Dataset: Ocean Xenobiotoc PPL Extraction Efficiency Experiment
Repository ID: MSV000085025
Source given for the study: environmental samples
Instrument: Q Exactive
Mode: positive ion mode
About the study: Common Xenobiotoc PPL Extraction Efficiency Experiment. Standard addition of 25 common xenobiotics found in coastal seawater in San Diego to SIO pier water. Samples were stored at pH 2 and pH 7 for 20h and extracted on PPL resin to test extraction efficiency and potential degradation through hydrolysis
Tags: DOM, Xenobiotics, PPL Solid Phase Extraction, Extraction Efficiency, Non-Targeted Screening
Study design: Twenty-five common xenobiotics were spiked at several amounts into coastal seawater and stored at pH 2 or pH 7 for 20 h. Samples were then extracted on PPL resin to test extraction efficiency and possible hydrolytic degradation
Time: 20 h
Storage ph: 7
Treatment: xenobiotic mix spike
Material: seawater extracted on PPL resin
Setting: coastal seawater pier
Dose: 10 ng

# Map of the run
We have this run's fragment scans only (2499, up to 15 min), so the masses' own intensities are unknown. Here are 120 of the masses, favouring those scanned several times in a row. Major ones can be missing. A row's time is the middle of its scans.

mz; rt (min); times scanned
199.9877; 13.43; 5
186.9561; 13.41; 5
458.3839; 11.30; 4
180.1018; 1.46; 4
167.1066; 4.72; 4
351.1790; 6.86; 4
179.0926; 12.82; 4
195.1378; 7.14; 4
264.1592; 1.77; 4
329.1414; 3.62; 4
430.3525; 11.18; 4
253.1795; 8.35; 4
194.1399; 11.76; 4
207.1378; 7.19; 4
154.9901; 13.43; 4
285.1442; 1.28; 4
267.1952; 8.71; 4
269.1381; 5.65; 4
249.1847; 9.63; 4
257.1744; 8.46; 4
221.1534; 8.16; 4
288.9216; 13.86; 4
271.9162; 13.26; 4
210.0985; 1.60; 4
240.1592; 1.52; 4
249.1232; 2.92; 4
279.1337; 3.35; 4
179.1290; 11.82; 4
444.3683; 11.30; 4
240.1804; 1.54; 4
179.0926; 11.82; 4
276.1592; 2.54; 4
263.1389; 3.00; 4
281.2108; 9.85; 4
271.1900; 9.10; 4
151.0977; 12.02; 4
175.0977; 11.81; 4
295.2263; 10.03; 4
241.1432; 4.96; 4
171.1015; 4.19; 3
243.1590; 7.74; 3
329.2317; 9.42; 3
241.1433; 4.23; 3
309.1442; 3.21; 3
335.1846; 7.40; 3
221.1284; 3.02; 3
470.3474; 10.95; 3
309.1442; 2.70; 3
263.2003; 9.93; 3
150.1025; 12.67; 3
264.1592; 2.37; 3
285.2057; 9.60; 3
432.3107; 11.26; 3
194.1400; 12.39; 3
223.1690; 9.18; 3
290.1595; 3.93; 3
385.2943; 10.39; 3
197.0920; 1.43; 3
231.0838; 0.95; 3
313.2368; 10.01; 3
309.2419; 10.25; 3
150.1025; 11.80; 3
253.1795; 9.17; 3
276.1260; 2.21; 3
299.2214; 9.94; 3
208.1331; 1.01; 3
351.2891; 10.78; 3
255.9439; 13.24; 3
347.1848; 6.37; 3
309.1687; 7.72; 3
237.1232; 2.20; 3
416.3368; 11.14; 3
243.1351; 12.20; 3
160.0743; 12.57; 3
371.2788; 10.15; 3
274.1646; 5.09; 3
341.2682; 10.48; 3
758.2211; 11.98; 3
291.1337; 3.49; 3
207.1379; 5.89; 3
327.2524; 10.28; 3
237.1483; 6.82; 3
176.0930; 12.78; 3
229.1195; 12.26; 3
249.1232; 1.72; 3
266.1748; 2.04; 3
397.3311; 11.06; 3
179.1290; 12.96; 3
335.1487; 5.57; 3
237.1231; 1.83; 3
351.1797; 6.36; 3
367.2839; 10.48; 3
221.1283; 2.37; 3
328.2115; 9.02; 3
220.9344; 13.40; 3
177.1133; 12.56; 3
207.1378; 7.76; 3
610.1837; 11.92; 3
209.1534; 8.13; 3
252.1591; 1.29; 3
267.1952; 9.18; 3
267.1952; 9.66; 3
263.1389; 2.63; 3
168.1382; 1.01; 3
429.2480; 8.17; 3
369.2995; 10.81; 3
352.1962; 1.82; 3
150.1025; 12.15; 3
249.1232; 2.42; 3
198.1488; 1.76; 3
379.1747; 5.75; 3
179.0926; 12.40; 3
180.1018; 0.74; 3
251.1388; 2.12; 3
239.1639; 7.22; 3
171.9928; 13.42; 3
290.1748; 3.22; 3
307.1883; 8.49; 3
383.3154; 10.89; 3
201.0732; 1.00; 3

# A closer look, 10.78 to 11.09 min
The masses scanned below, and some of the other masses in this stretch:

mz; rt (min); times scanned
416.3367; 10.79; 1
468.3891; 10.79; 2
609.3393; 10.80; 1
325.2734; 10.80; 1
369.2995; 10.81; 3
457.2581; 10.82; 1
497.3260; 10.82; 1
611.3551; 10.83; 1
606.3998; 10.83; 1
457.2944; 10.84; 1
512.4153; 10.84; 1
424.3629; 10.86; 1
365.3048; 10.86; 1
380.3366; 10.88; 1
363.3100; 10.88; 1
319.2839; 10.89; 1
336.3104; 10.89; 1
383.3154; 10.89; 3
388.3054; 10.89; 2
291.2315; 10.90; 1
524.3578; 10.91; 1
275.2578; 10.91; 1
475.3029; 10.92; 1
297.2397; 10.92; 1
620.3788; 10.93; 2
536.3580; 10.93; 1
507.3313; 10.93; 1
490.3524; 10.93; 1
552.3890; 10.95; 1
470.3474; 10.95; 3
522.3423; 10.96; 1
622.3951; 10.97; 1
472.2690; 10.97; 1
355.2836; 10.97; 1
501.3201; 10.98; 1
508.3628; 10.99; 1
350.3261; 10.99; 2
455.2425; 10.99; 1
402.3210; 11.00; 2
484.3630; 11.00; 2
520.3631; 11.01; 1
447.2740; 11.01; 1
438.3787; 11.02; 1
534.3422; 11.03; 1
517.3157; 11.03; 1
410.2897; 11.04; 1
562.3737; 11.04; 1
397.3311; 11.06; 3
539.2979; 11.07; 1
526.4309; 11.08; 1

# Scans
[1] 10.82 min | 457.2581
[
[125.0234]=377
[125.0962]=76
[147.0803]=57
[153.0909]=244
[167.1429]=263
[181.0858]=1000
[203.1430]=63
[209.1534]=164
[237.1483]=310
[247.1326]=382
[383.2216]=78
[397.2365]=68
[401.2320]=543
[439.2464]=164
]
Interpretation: The ion is C27H37O6+.
Peak assignments: m/z 125.0234 C6H5O3+ | m/z 125.0962 C8H13O+ | m/z 147.0803 C10H11O+ | m/z 153.0909 C9H13O2+ | m/z 167.1429 C11H19O+ | m/z 181.0858 C10H13O3+ | m/z 203.1430 C14H19O+ | m/z 209.1534 C13H21O2+ | m/z 237.1483 C14H21O3+ | m/z 247.1326 C15H19O3+ | m/z 383.2216 C24H31O4+ | m/z 401.2320 C24H33O5+

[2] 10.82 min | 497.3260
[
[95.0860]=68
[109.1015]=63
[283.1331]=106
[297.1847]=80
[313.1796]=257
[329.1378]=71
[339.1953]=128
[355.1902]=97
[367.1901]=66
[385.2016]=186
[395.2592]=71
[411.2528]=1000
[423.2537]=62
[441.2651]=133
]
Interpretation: The ion is C31H45O5+.
Peak assignments: m/z 95.0860 C7H11+ | m/z 109.1015 C8H13+ | m/z 283.1331 C18H19O3+ | m/z 297.1847 C20H25O2+ | m/z 313.1796 C20H25O3+ | m/z 339.1953 C22H27O3+ | m/z 355.1902 C22H27O4+ | m/z 367.1901 C23H27O4+ | m/z 385.2016 C23H29O5+ | m/z 395.2592 C26H35O3+ | m/z 411.2528 C26H35O4+ | m/z 423.2537 C27H35O4+ | m/z 441.2651 C27H37O5+

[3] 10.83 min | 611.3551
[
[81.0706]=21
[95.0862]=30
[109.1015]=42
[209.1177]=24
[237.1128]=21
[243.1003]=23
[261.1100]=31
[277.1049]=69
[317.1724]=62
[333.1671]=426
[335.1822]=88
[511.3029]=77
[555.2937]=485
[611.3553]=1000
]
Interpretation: Best ion formula, uncertain: C34H52NaO8+.
Peak assignments: m/z 81.0706 C6H9+ | m/z 95.0862 C7H11+ | m/z 109.1015 C8H13+ | m/z 209.1177 C12H17O3+ | m/z 237.1128 C13H17O4+ | m/z 243.1003 C13H16NaO3+ | m/z 261.1100 C13H18NaO4+ | m/z 277.1049 C13H18NaO5+ | m/z 317.1724 C17H26NaO4+ | m/z 333.1671 C17H26NaO5+ | m/z 511.3029 C29H44NaO6+ | m/z 555.2937 C30H44NaO8+ | m/z 611.3553 precursor

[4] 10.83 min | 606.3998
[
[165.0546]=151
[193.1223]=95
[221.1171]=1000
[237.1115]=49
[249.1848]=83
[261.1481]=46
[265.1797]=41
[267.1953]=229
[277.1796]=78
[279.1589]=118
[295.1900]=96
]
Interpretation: Best ion formula, uncertain: C34H56NO8+. This ion alone may not settle the call.
Peak assignments: m/z 165.0546 C9H9O3+ | m/z 193.1223 C12H17O2+ | m/z 221.1171 C13H17O3+ | m/z 249.1848 C16H25O2+ | m/z 261.1481 C16H21O3+ | m/z 265.1797 C16H25O3+ | m/z 267.1953 C16H27O3+ | m/z 277.1796 C17H25O3+ | m/z 279.1589 C16H23O4+

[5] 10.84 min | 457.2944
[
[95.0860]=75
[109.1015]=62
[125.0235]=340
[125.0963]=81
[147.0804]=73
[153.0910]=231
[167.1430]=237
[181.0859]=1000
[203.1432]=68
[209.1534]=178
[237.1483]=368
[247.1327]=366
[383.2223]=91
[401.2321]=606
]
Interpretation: The ion is C28H41O5+.
Peak assignments: m/z 95.0860 C7H11+ | m/z 109.1015 C8H13+ | m/z 125.0235 C6H5O3+ | m/z 125.0963 C8H13O+ | m/z 147.0804 C10H11O+ | m/z 153.0910 C9H13O2+ | m/z 167.1430 C11H19O+ | m/z 181.0859 C10H13O3+ | m/z 203.1432 C14H19O+ | m/z 209.1534 C13H21O2+ | m/z 237.1483 C14H21O3+ | m/z 247.1327 C15H19O3+ | m/z 383.2223 C24H31O4+ | m/z 401.2321 C24H33O5+

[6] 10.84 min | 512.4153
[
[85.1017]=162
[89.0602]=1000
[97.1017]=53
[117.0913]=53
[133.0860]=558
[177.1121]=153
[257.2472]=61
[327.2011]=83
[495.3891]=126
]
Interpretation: Tentatively Dodecylheptaglycol, CCCCCCCCCCCCOCCOCCOCCOCCOCCOCCOCCO or a related isomer (C26H54O8, [M+NH4]+).
Peak assignments: m/z 85.1017 C6H13+ | m/z 89.0602 C4H9O2+ | m/z 97.1017 C7H13+ | m/z 117.0913 C6H13O2+ | m/z 177.1121 C8H17O4+ | m/z 257.2472 C16H33O2+ | m/z 327.2011 C14H31O8+ | m/z 495.3891 C26H55O8+

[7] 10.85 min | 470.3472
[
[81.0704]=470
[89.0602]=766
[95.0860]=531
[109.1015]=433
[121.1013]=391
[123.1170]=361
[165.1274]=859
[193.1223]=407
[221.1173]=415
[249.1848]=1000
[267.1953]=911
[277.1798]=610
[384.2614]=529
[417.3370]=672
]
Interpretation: C26H48NO6+; most likely C26H44O6 as [M+NH4]+. No structure assigned.
Peak assignments: m/z 81.0704 C6H9+ | m/z 95.0860 C7H11+ | m/z 109.1015 C8H13+ | m/z 123.1170 C9H15+ | m/z 165.1274 C11H17O+ | m/z 193.1223 C12H17O2+ | m/z 221.1173 C13H17O3+ | m/z 249.1848 C16H25O2+ | m/z 267.1953 C16H27O3+

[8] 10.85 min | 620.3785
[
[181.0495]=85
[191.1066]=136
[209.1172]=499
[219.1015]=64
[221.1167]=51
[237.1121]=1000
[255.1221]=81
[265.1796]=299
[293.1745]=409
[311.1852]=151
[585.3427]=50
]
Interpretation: Best ion formula, uncertain: C34H54NO9+.
Peak assignments: m/z 181.0495 C9H9O4+ | m/z 191.1066 C12H15O2+ | m/z 209.1172 C12H17O3+ | m/z 219.1015 C13H15O3+ | m/z 221.1167 C13H17O3+ | m/z 237.1121 C13H17O4+ | m/z 265.1796 C16H25O3+ | m/z 293.1745 C17H25O4+ | m/z 311.1852 C17H27O5+ | m/z 585.3427 C34H49O8+

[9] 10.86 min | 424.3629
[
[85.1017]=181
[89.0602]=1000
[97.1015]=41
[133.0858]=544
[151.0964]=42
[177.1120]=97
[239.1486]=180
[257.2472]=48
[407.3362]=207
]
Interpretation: [M+NH4]+ of C22H46O6; probably Laureth-5, CCCCCCCCCCCCOCCOCCOCCOCCOCCO or a near isomer.
Peak assignments: m/z 85.1017 C6H13+ | m/z 97.1015 C7H13+ | m/z 151.0964 C6H15O4+ | m/z 239.1486 C10H23O6+

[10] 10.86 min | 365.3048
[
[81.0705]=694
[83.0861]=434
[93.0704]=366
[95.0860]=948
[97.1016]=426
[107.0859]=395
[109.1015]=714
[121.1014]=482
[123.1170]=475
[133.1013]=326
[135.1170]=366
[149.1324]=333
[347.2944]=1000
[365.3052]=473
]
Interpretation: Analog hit: FA 20:2 | [M+H]+ | delta +56.0262 | +C3H4O. Ion C23H41O3+, neutral C23H40O3. The scaffold is a hypothesis.
Peak assignments: m/z 81.0705 C6H9+ | m/z 83.0861 C6H11+ | m/z 93.0704 C7H9+ | m/z 95.0860 C7H11+ | m/z 97.1016 C7H13+ | m/z 107.0859 C8H11+ | m/z 109.1015 C8H13+ | m/z 123.1170 C9H15+ | m/z 135.1170 C10H15+ | m/z 149.1324 C11H17+ | m/z 347.2944 C23H39O2+ | m/z 365.3052 precursor

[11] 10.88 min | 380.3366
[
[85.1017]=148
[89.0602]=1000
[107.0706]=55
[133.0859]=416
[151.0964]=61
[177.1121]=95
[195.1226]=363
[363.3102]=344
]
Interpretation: [M+NH4]+ of C20H42O5; probably 3,6,9,12-Tetraoxatetracosan-1-ol, CCCCCCCCCCCCOCCOCCOCCOCCO or a near isomer.
Peak assignments: m/z 85.1017 C6H13+ | m/z 107.0706 C4H11O3+ | m/z 151.0964 C6H15O4+ | m/z 195.1226 C8H19O5+ | m/z 363.3102 C20H43O5+

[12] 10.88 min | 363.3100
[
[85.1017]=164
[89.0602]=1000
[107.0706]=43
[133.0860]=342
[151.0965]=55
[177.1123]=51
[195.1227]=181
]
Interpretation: Appears at about the same time as scan 11, and the two masses fit one molecule, C20H42O5, as [M+NH4]+ there and [M+H]+ here. So this ion is probably C20H43O5+.
Peak assignments: m/z 85.1017 C6H13+ | m/z 107.0706 C4H11O3+ | m/z 151.0965 C6H15O4+ | m/z 195.1227 C8H19O5+

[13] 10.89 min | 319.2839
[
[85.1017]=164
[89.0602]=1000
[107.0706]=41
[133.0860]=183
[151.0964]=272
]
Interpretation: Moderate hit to Triethylene Glycol Monododecyl Ether, CCCCCCCCCCCCOCCOCCOCCO; C18H38O4 as [M+H]+. The formula is firmer than the structure. Chain isomers are possible.
Peak assignments: m/z 85.1017 C6H13+ | m/z 107.0706 C4H11O3+ | m/z 151.0964 C6H15O4+

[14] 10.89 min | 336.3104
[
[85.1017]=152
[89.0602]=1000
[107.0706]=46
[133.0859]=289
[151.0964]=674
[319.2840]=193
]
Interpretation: Comes out with scan 13, and together they fit one molecule, C18H38O4, as [M+H]+ there and [M+NH4]+ here. [M+NH4]+ of C18H38O4; probably Triethylene Glycol Monododecyl Ether, CCCCCCCCCCCCOCCOCCOCCO or a near isomer.
Peak assignments: m/z 85.1017 C6H13+ | m/z 107.0706 C4H11O3+ | m/z 151.0964 C6H15O4+ | m/z 319.2840 C18H39O4+

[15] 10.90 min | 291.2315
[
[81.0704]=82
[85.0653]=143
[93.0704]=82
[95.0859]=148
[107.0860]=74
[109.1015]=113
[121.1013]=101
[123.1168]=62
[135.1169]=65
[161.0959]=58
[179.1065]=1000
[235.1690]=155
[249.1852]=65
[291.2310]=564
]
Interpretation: The ion is C19H31O2+.
Peak assignments: m/z 81.0704 C6H9+ | m/z 85.0653 C5H9O+ | m/z 93.0704 C7H9+ | m/z 95.0859 C7H11+ | m/z 107.0860 C8H11+ | m/z 109.1015 C8H13+ | m/z 123.1168 C9H15+ | m/z 135.1169 C10H15+ | m/z 161.0959 C11H13O+ | m/z 179.1065 C11H15O2+ | m/z 235.1690 C15H23O2+ | m/z 249.1852 C16H25O2+ | m/z 291.2310 precursor

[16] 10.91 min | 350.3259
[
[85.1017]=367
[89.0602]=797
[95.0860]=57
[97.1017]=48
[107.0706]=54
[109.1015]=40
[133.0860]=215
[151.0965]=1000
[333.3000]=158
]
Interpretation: Tentatively 2-[2-(2-tridecoxyethoxy)ethoxy]ethanol, CCCCCCCCCCCCCOCCOCCOCCO or a related isomer (C19H40O4, [M+NH4]+).
Peak assignments: m/z 85.1017 C6H13+ | m/z 95.0860 C7H11+ | m/z 97.1017 C7H13+ | m/z 107.0706 C4H11O3+ | m/z 109.1015 C8H13+ | m/z 151.0965 C6H15O4+ | m/z 333.3000 C19H41O4+

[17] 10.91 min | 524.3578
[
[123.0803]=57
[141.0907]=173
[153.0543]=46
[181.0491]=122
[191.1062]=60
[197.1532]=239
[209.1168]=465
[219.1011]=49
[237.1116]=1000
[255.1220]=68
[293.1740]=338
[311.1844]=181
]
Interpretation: C29H50NO7+; most likely C29H46O7 as [M+NH4]+. No structure assigned.

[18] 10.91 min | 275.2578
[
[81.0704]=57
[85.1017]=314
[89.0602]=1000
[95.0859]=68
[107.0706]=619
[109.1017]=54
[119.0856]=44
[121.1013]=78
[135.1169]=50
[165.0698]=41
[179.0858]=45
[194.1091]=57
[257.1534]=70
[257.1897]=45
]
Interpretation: [M+H]+ of C16H34O3; probably 2-(2-dodecoxyethoxy)ethanol, CCCCCCCCCCCCOCCOCCO or a near isomer.
Peak assignments: m/z 81.0704 C6H9+ | m/z 85.1017 C6H13+ | m/z 95.0859 C7H11+ | m/z 107.0706 C4H11O3+ | m/z 109.1017 C8H13+ | m/z 135.1169 C10H15+

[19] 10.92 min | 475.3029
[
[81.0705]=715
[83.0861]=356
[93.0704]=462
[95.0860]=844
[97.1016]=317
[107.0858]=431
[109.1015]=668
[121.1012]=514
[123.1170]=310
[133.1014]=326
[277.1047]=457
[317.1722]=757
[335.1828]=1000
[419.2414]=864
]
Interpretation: Elutes with scan 7, and the two masses fit one molecule, C26H44O6, as [M+NH4]+ there and [M+Na]+ here. Going by this scan only: Precursor loses C4H8 to 419.2414. Ranked ion formulas (unconfirmed): C26H44NaO6+, score 0.54. The first would be C26H44O6 as [M+Na]+. Assuming C26H44NaO6+: fragment formulas: 419.2414 C22H36NaO6+, 335.1828 C17H28NaO5+, 317.1722 C17H26NaO4+, 277.1047 C13H18NaO5+, 123.1170 C9H15+, 109.1015 C8H13+, 107.0858 C8H11+, 97.1016 C7H13+, 95.0860 C7H11+, 93.0704 C7H9+, 83.0861 C6H11+, 81.0705 C6H9+. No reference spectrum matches. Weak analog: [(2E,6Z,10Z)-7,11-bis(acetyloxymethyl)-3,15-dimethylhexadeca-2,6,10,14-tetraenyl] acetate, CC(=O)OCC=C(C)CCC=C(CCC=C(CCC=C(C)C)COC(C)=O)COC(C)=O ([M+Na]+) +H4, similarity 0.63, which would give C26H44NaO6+.

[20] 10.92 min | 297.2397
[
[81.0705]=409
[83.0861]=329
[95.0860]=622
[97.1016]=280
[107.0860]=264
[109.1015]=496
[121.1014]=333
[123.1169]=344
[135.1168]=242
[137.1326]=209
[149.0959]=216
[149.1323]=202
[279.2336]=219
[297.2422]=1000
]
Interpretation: Elutes with scan 18, and together they fit one molecule, C16H34O3, as [M+H]+ there and [M+Na]+ here. Tentatively 2-(2-dodecoxyethoxy)ethanol, CCCCCCCCCCCCOCCOCCO or a related isomer (C16H34O3, [M+Na]+). This ion alone may not settle the call.
Peak assignments: m/z 81.0705 C6H9+ | m/z 83.0861 C6H11+ | m/z 95.0860 C7H11+ | m/z 97.1016 C7H13+ | m/z 107.0860 C8H11+ | m/z 109.1015 C8H13+ | m/z 123.1169 C9H15+ | m/z 135.1168 C10H15+ | m/z 137.1326 C10H17+ | m/z 149.1323 C11H17+ | m/z 297.2422 precursor

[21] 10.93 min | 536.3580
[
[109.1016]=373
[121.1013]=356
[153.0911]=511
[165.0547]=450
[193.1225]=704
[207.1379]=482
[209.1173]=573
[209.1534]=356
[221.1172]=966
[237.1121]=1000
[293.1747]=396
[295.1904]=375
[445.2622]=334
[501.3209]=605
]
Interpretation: C30H50NO7+; most likely C30H46O7 as [M+NH4]+. No structure assigned.
Peak assignments: m/z 109.1016 C8H13+ | m/z 153.0911 C9H13O2+ | m/z 165.0547 C9H9O3+ | m/z 193.1225 C12H17O2+ | m/z 207.1379 C13H19O2+ | m/z 209.1173 C12H17O3+ | m/z 209.1534 C13H21O2+ | m/z 221.1172 C13H17O3+ | m/z 237.1121 C13H17O4+ | m/z 293.1747 C17H25O4+ | m/z 295.1904 C17H27O4+ | m/z 501.3209 C30H45O6+

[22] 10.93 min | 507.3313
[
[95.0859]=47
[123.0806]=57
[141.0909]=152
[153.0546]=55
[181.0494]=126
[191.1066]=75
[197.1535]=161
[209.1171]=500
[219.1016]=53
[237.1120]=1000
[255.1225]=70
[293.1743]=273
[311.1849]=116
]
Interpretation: Appears at about the same time as scan 17, and the two masses fit one molecule, C29H46O7, as [M+NH4]+ there and [M+H]+ here. The ion is then C29H47O7+.
Peak assignments: m/z 95.0859 C7H11+ | m/z 141.0909 C8H13O2+ | m/z 153.0546 C8H9O3+ | m/z 181.0494 C9H9O4+ | m/z 191.1066 C12H15O2+ | m/z 197.1535 C12H21O2+ | m/z 209.1171 C12H17O3+ | m/z 219.1016 C13H15O3+ | m/z 237.1120 C13H17O4+ | m/z 255.1225 C13H19O5+ | m/z 293.1743 C17H25O4+ | m/z 311.1849 C17H27O5+

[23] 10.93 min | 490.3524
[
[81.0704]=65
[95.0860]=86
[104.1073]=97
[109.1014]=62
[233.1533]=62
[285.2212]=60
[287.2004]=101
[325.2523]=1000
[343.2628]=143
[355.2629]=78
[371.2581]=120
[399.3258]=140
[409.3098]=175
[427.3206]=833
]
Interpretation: The ion is C29H48NO5+.
Peak assignments: m/z 81.0704 C6H9+ | m/z 95.0860 C7H11+ | m/z 104.1073 C5H14NO+ | m/z 109.1014 C8H13+ | m/z 233.1533 C15H21O2+ | m/z 285.2212 C20H29O+ | m/z 287.2004 C19H27O2+ | m/z 325.2523 C23H33O+ | m/z 343.2628 C23H35O2+ | m/z 355.2629 C24H35O2+ | m/z 371.2581 C24H35O3+ | m/z 399.3258 C27H43O2+ | m/z 409.3098 C28H41O2+ | m/z 427.3206 C28H43O3+

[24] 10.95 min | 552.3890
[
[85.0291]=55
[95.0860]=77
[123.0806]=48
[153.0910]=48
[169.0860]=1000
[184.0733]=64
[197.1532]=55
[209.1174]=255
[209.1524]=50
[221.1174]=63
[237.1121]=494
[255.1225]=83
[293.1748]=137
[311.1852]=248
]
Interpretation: Best ion formula, uncertain: C31H54NO7+.
Peak assignments: m/z 85.0291 C4H5O2+ | m/z 95.0860 C7H11+ | m/z 153.0910 C9H13O2+ | m/z 169.0860 C9H13O3+ | m/z 197.1532 C12H21O2+ | m/z 209.1174 C12H17O3+ | m/z 221.1174 C13H17O3+ | m/z 237.1121 C13H17O4+ | m/z 255.1225 C13H19O5+ | m/z 293.1748 C17H25O4+ | m/z 311.1852 C17H27O5+

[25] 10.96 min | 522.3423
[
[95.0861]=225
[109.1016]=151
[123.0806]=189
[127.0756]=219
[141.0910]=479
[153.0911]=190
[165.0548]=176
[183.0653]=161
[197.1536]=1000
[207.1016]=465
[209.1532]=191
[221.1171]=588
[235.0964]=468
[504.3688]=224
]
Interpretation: Best ion formula, uncertain: C29H48NO7+.
Peak assignments: m/z 95.0861 C7H11+ | m/z 109.1016 C8H13+ | m/z 127.0756 C7H11O2+ | m/z 141.0910 C8H13O2+ | m/z 153.0911 C9H13O2+ | m/z 165.0548 C9H9O3+ | m/z 183.0653 C9H11O4+ | m/z 197.1536 C12H21O2+ | m/z 207.1016 C12H15O3+ | m/z 209.1532 C13H21O2+ | m/z 221.1171 C13H17O3+ | m/z 235.0964 C13H15O4+

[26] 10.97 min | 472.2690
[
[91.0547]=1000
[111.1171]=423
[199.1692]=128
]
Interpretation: The ion is C27H38NO6+.
Peak assignments: m/z 91.0547 C7H7+ | m/z 111.1171 C8H15+ | m/z 199.1692 C12H23O2+

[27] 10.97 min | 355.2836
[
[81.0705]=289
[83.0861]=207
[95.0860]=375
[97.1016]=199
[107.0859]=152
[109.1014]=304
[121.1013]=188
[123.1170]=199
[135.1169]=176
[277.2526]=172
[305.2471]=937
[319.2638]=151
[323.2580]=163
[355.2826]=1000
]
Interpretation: Precursor loses CH4O to 323.2580, 2 H2O to 319.2638. By mass alone: 135.1169 C10H15+, 123.1170 C9H15+, 109.1014 C8H13+, 107.0859 C8H11+, 97.1016 C7H13+, 95.0860 C7H11+, 83.0861 C6H11+, 81.0705 C6H9+. Formula: undetermined. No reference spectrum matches.

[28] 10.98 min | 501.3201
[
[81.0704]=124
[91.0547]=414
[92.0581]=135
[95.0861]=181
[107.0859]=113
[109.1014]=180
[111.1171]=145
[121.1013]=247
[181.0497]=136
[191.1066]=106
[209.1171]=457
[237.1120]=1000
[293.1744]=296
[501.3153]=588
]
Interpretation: Appears at about the same time as scan 21, and the two masses fit one molecule, C30H46O7, as [M+NH4]+ there and [M+H-H2O]+ here. Without that clue: By mass alone: 111.1171 C8H15+, 109.1014 C8H13+, 107.0859 C8H11+, 95.0861 C7H11+, 91.0547 C7H7+, 81.0704 C6H9+. Formula: undetermined. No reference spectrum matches.

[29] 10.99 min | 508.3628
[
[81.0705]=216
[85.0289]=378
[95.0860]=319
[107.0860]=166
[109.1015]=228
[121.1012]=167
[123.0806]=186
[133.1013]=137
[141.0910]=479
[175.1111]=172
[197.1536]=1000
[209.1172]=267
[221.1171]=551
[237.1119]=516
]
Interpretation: Best ion formula, uncertain: C29H50NO6+.
Peak assignments: m/z 81.0705 C6H9+ | m/z 85.0289 C4H5O2+ | m/z 95.0860 C7H11+ | m/z 107.0860 C8H11+ | m/z 109.1015 C8H13+ | m/z 141.0910 C8H13O2+ | m/z 175.1111 C12H15O+ | m/z 197.1536 C12H21O2+ | m/z 209.1172 C12H17O3+ | m/z 221.1171 C13H17O3+ | m/z 237.1119 C13H17O4+

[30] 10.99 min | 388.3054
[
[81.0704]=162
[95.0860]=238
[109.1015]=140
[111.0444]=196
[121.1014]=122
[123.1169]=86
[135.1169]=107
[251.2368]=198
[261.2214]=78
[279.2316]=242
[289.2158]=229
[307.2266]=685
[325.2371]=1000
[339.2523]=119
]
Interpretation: C21H42NO5+; most likely C21H38O5 as [M+NH4]+. No structure assigned.
Peak assignments: m/z 81.0704 C6H9+ | m/z 95.0860 C7H11+ | m/z 109.1015 C8H13+ | m/z 111.0444 C6H7O2+ | m/z 123.1169 C9H15+ | m/z 135.1169 C10H15+ | m/z 251.2368 C17H31O+ | m/z 261.2214 C18H29O+ | m/z 279.2316 C18H31O2+ | m/z 307.2266 C19H31O3+ | m/z 325.2371 C19H33O4+

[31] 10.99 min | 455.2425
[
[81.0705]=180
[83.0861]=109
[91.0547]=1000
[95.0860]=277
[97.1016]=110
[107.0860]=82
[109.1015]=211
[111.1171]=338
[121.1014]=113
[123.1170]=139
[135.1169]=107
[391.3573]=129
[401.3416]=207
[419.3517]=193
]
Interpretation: Best ion formula, uncertain: C27H35O6+. This ion alone may not settle the call.
Peak assignments: m/z 81.0705 C6H9+ | m/z 83.0861 C6H11+ | m/z 91.0547 C7H7+ | m/z 95.0860 C7H11+ | m/z 97.1016 C7H13+ | m/z 107.0860 C8H11+ | m/z 109.1015 C8H13+ | m/z 111.1171 C8H15+ | m/z 123.1170 C9H15+ | m/z 135.1169 C10H15+

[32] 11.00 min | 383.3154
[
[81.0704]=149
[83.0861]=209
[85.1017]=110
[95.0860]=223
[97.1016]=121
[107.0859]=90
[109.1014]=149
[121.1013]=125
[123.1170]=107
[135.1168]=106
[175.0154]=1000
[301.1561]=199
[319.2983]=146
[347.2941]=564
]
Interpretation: The ion is C23H43O4+.

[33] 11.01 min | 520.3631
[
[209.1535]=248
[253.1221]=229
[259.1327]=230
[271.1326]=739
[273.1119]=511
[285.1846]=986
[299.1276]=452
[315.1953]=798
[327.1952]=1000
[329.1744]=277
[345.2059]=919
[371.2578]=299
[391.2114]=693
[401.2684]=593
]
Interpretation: C30H50NO6+; most likely C30H46O6 as [M+NH4]+. No structure assigned.
Peak assignments: m/z 209.1535 C13H21O2+ | m/z 253.1221 C17H17O2+ | m/z 259.1327 C16H19O3+ | m/z 271.1326 C17H19O3+ | m/z 273.1119 C16H17O4+ | m/z 285.1846 C19H25O2+ | m/z 315.1953 C20H27O3+ | m/z 345.2059 C21H29O4+ | m/z 371.2578 C24H35O3+ | m/z 391.2114 C22H31O6+ | m/z 401.2684 C25H37O4+

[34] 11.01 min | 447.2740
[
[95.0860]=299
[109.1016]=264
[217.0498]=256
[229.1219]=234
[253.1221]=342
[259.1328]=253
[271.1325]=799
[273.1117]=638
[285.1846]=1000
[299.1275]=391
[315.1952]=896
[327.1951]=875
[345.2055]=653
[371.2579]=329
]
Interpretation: C26H39O6+; most likely C26H38O6 as [M+H]+. No structure assigned.
Peak assignments: m/z 95.0860 C7H11+ | m/z 109.1016 C8H13+ | m/z 217.0498 C12H9O4+ | m/z 229.1219 C15H17O2+ | m/z 259.1328 C16H19O3+ | m/z 271.1325 C17H19O3+ | m/z 273.1117 C16H17O4+ | m/z 285.1846 C19H25O2+ | m/z 315.1952 C20H27O3+ | m/z 327.1951 C21H27O3+ | m/z 371.2579 C24H35O3+

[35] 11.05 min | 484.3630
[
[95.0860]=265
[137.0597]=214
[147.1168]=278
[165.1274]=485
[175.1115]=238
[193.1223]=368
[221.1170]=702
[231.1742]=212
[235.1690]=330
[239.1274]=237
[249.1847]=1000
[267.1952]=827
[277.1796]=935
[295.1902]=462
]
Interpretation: C27H50NO6+; most likely C27H46O6 as [M+NH4]+. No structure assigned.
Peak assignments: m/z 95.0860 C7H11+ | m/z 137.0597 C8H9O2+ | m/z 147.1168 C11H15+ | m/z 165.1274 C11H17O+ | m/z 175.1115 C12H15O+ | m/z 193.1223 C12H17O2+ | m/z 221.1170 C13H17O3+ | m/z 231.1742 C16H23O+ | m/z 235.1690 C15H23O2+ | m/z 239.1274 C13H19O4+ | m/z 249.1847 C16H25O2+ | m/z 267.1952 C16H27O3+ | m/z 295.1902 C17H27O4+

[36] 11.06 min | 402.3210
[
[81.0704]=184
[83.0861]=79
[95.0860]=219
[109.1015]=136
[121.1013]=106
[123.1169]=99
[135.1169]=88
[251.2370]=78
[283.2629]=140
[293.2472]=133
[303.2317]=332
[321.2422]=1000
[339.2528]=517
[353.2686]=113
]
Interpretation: C22H44NO5+; most likely C22H40O5 as [M+NH4]+. No structure assigned.
Peak assignments: m/z 81.0704 C6H9+ | m/z 83.0861 C6H11+ | m/z 95.0860 C7H11+ | m/z 109.1015 C8H13+ | m/z 123.1169 C9H15+ | m/z 135.1169 C10H15+ | m/z 251.2370 C17H31O+ | m/z 283.2629 C18H35O2+ | m/z 293.2472 C19H33O2+ | m/z 303.2317 C20H31O2+ | m/z 321.2422 C20H33O3+ | m/z 339.2528 C20H35O4+ | m/z 353.2686 C21H37O4+

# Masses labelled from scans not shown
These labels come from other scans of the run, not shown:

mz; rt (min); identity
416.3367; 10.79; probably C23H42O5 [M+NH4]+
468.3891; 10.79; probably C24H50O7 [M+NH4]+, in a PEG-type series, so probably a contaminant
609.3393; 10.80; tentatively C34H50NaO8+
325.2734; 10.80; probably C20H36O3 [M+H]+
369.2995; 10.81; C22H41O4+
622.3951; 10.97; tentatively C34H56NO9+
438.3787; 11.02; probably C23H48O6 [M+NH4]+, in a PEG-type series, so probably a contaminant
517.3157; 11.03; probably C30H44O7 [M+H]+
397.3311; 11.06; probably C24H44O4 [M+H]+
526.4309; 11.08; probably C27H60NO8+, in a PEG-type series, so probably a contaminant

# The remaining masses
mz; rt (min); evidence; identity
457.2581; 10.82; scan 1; C27H37O6+
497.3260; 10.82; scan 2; C31H45O5+
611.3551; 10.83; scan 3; tentatively C34H52NaO8+
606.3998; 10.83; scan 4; tentatively C34H56NO8+
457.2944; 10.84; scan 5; C28H41O5+
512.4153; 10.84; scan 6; tentatively Dodecylheptaglycol or an isomer, C26H54O8 [M+NH4]+, usually a lab contaminant
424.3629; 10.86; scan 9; likely Laureth-5 or an isomer, C22H46O6 [M+NH4]+, usually a lab contaminant
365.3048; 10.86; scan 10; probably C23H40O3 [M+H]+
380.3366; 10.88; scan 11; likely 3,6,9,12-Tetraoxatetracosan-1-ol or an isomer, C20H42O5 [M+NH4]+, usually a lab contaminant
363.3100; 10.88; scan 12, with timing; probably [M+H]+ of the molecule that gives 380.3366 (likely 3,6,9,12-Tetraoxatetracosan-1-ol or an isomer), usually a lab contaminant
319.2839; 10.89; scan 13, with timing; probably [M+H]+ of the molecule that gives 336.3104 (likely Triethylene Glycol Monododecyl Ether or an isomer), usually a lab contaminant
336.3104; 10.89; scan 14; likely Triethylene Glycol Monododecyl Ether or an isomer, C18H38O4 [M+NH4]+, usually a lab contaminant
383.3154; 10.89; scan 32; probably C23H43O4+
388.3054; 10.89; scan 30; probably C21H38O5 [M+NH4]+
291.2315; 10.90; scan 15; C19H31O2+
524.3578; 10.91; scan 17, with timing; probably [M+NH4]+ of the molecule that gives 507.3313 (C29H46O7)
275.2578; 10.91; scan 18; likely 2-(2-dodecoxyethoxy)ethanol or an isomer, C16H34O3 [M+H]+, usually a lab contaminant
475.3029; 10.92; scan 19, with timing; probably [M+Na]+ of the molecule that gives 470.3474 (C26H44O6)
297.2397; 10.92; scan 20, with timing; probably [M+Na]+ of the molecule that gives 275.2578 (likely 2-(2-dodecoxyethoxy)ethanol or an isomer), usually a lab contaminant
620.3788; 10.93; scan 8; tentatively C34H54NO9+
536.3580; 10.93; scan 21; probably C30H46O7 [M+NH4]+
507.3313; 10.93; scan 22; probably C29H46O7 [M+H]+
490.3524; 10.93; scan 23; C29H48NO5+
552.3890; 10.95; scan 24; tentatively C31H54NO7+
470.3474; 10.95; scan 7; probably C26H44O6 [M+NH4]+
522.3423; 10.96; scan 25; tentatively C29H48NO7+
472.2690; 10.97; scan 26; C27H38NO6+
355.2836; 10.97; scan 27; unknown
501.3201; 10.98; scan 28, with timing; probably [M+H-H2O]+ of the molecule that gives 536.3580 (C30H46O7)
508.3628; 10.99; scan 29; tentatively C29H50NO6+
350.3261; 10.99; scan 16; tentatively 2-[2-(2-tridecoxyethoxy)ethoxy]ethanol or an isomer, C19H40O4 [M+NH4]+, usually a lab contaminant
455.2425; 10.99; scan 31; tentatively C27H35O6+
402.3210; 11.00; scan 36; probably C22H40O5 [M+NH4]+
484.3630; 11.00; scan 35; probably C27H46O6 [M+NH4]+
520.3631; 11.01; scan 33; probably C30H46O6 [M+NH4]+
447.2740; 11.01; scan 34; probably C26H38O6 [M+H]+
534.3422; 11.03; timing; probably [M+NH4]+ of the molecule that gives 517.3157 (C30H44O7)
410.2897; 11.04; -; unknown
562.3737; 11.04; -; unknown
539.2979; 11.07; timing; probably [M+Na]+ of the molecule that gives 517.3157 (C30H44O7)

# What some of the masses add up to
- At 10.88 min, 2 masses probably come from one molecule, likely 3,6,9,12-Tetraoxatetracosan-1-ol or an isomer (C20H42O5), usually a lab contaminant: 380.3366 [M+NH4]+ and 363.3100 [M+H]+.
- At 10.89 min, 2 masses probably come from one molecule, likely Triethylene Glycol Monododecyl Ether or an isomer (C18H38O4), usually a lab contaminant: 336.3104 [M+NH4]+ and 319.2839 [M+H]+.
- At 10.91 min, 2 masses probably come from one molecule, likely 2-(2-dodecoxyethoxy)ethanol or an isomer (C16H34O3), usually a lab contaminant: 275.2578 [M+H]+ and 297.2397 [M+Na]+.
- At 10.93 min, 2 masses probably come from one molecule, C30H46O7: 536.3580 [M+NH4]+ and 501.3201 [M+H-H2O]+.
- At 10.93 min, 2 masses probably come from one molecule, C29H46O7: 507.3313 [M+H]+ and 524.3578 [M+NH4]+.
- At 10.95 min, 2 masses probably come from one molecule, C26H44O6: 470.3474 [M+NH4]+ and 475.3029 [M+Na]+.
- At 11.03 min, 3 masses probably come from one molecule, C30H44O7: 517.3157 [M+H]+, 539.2979 [M+Na]+ and 534.3422 [M+NH4]+.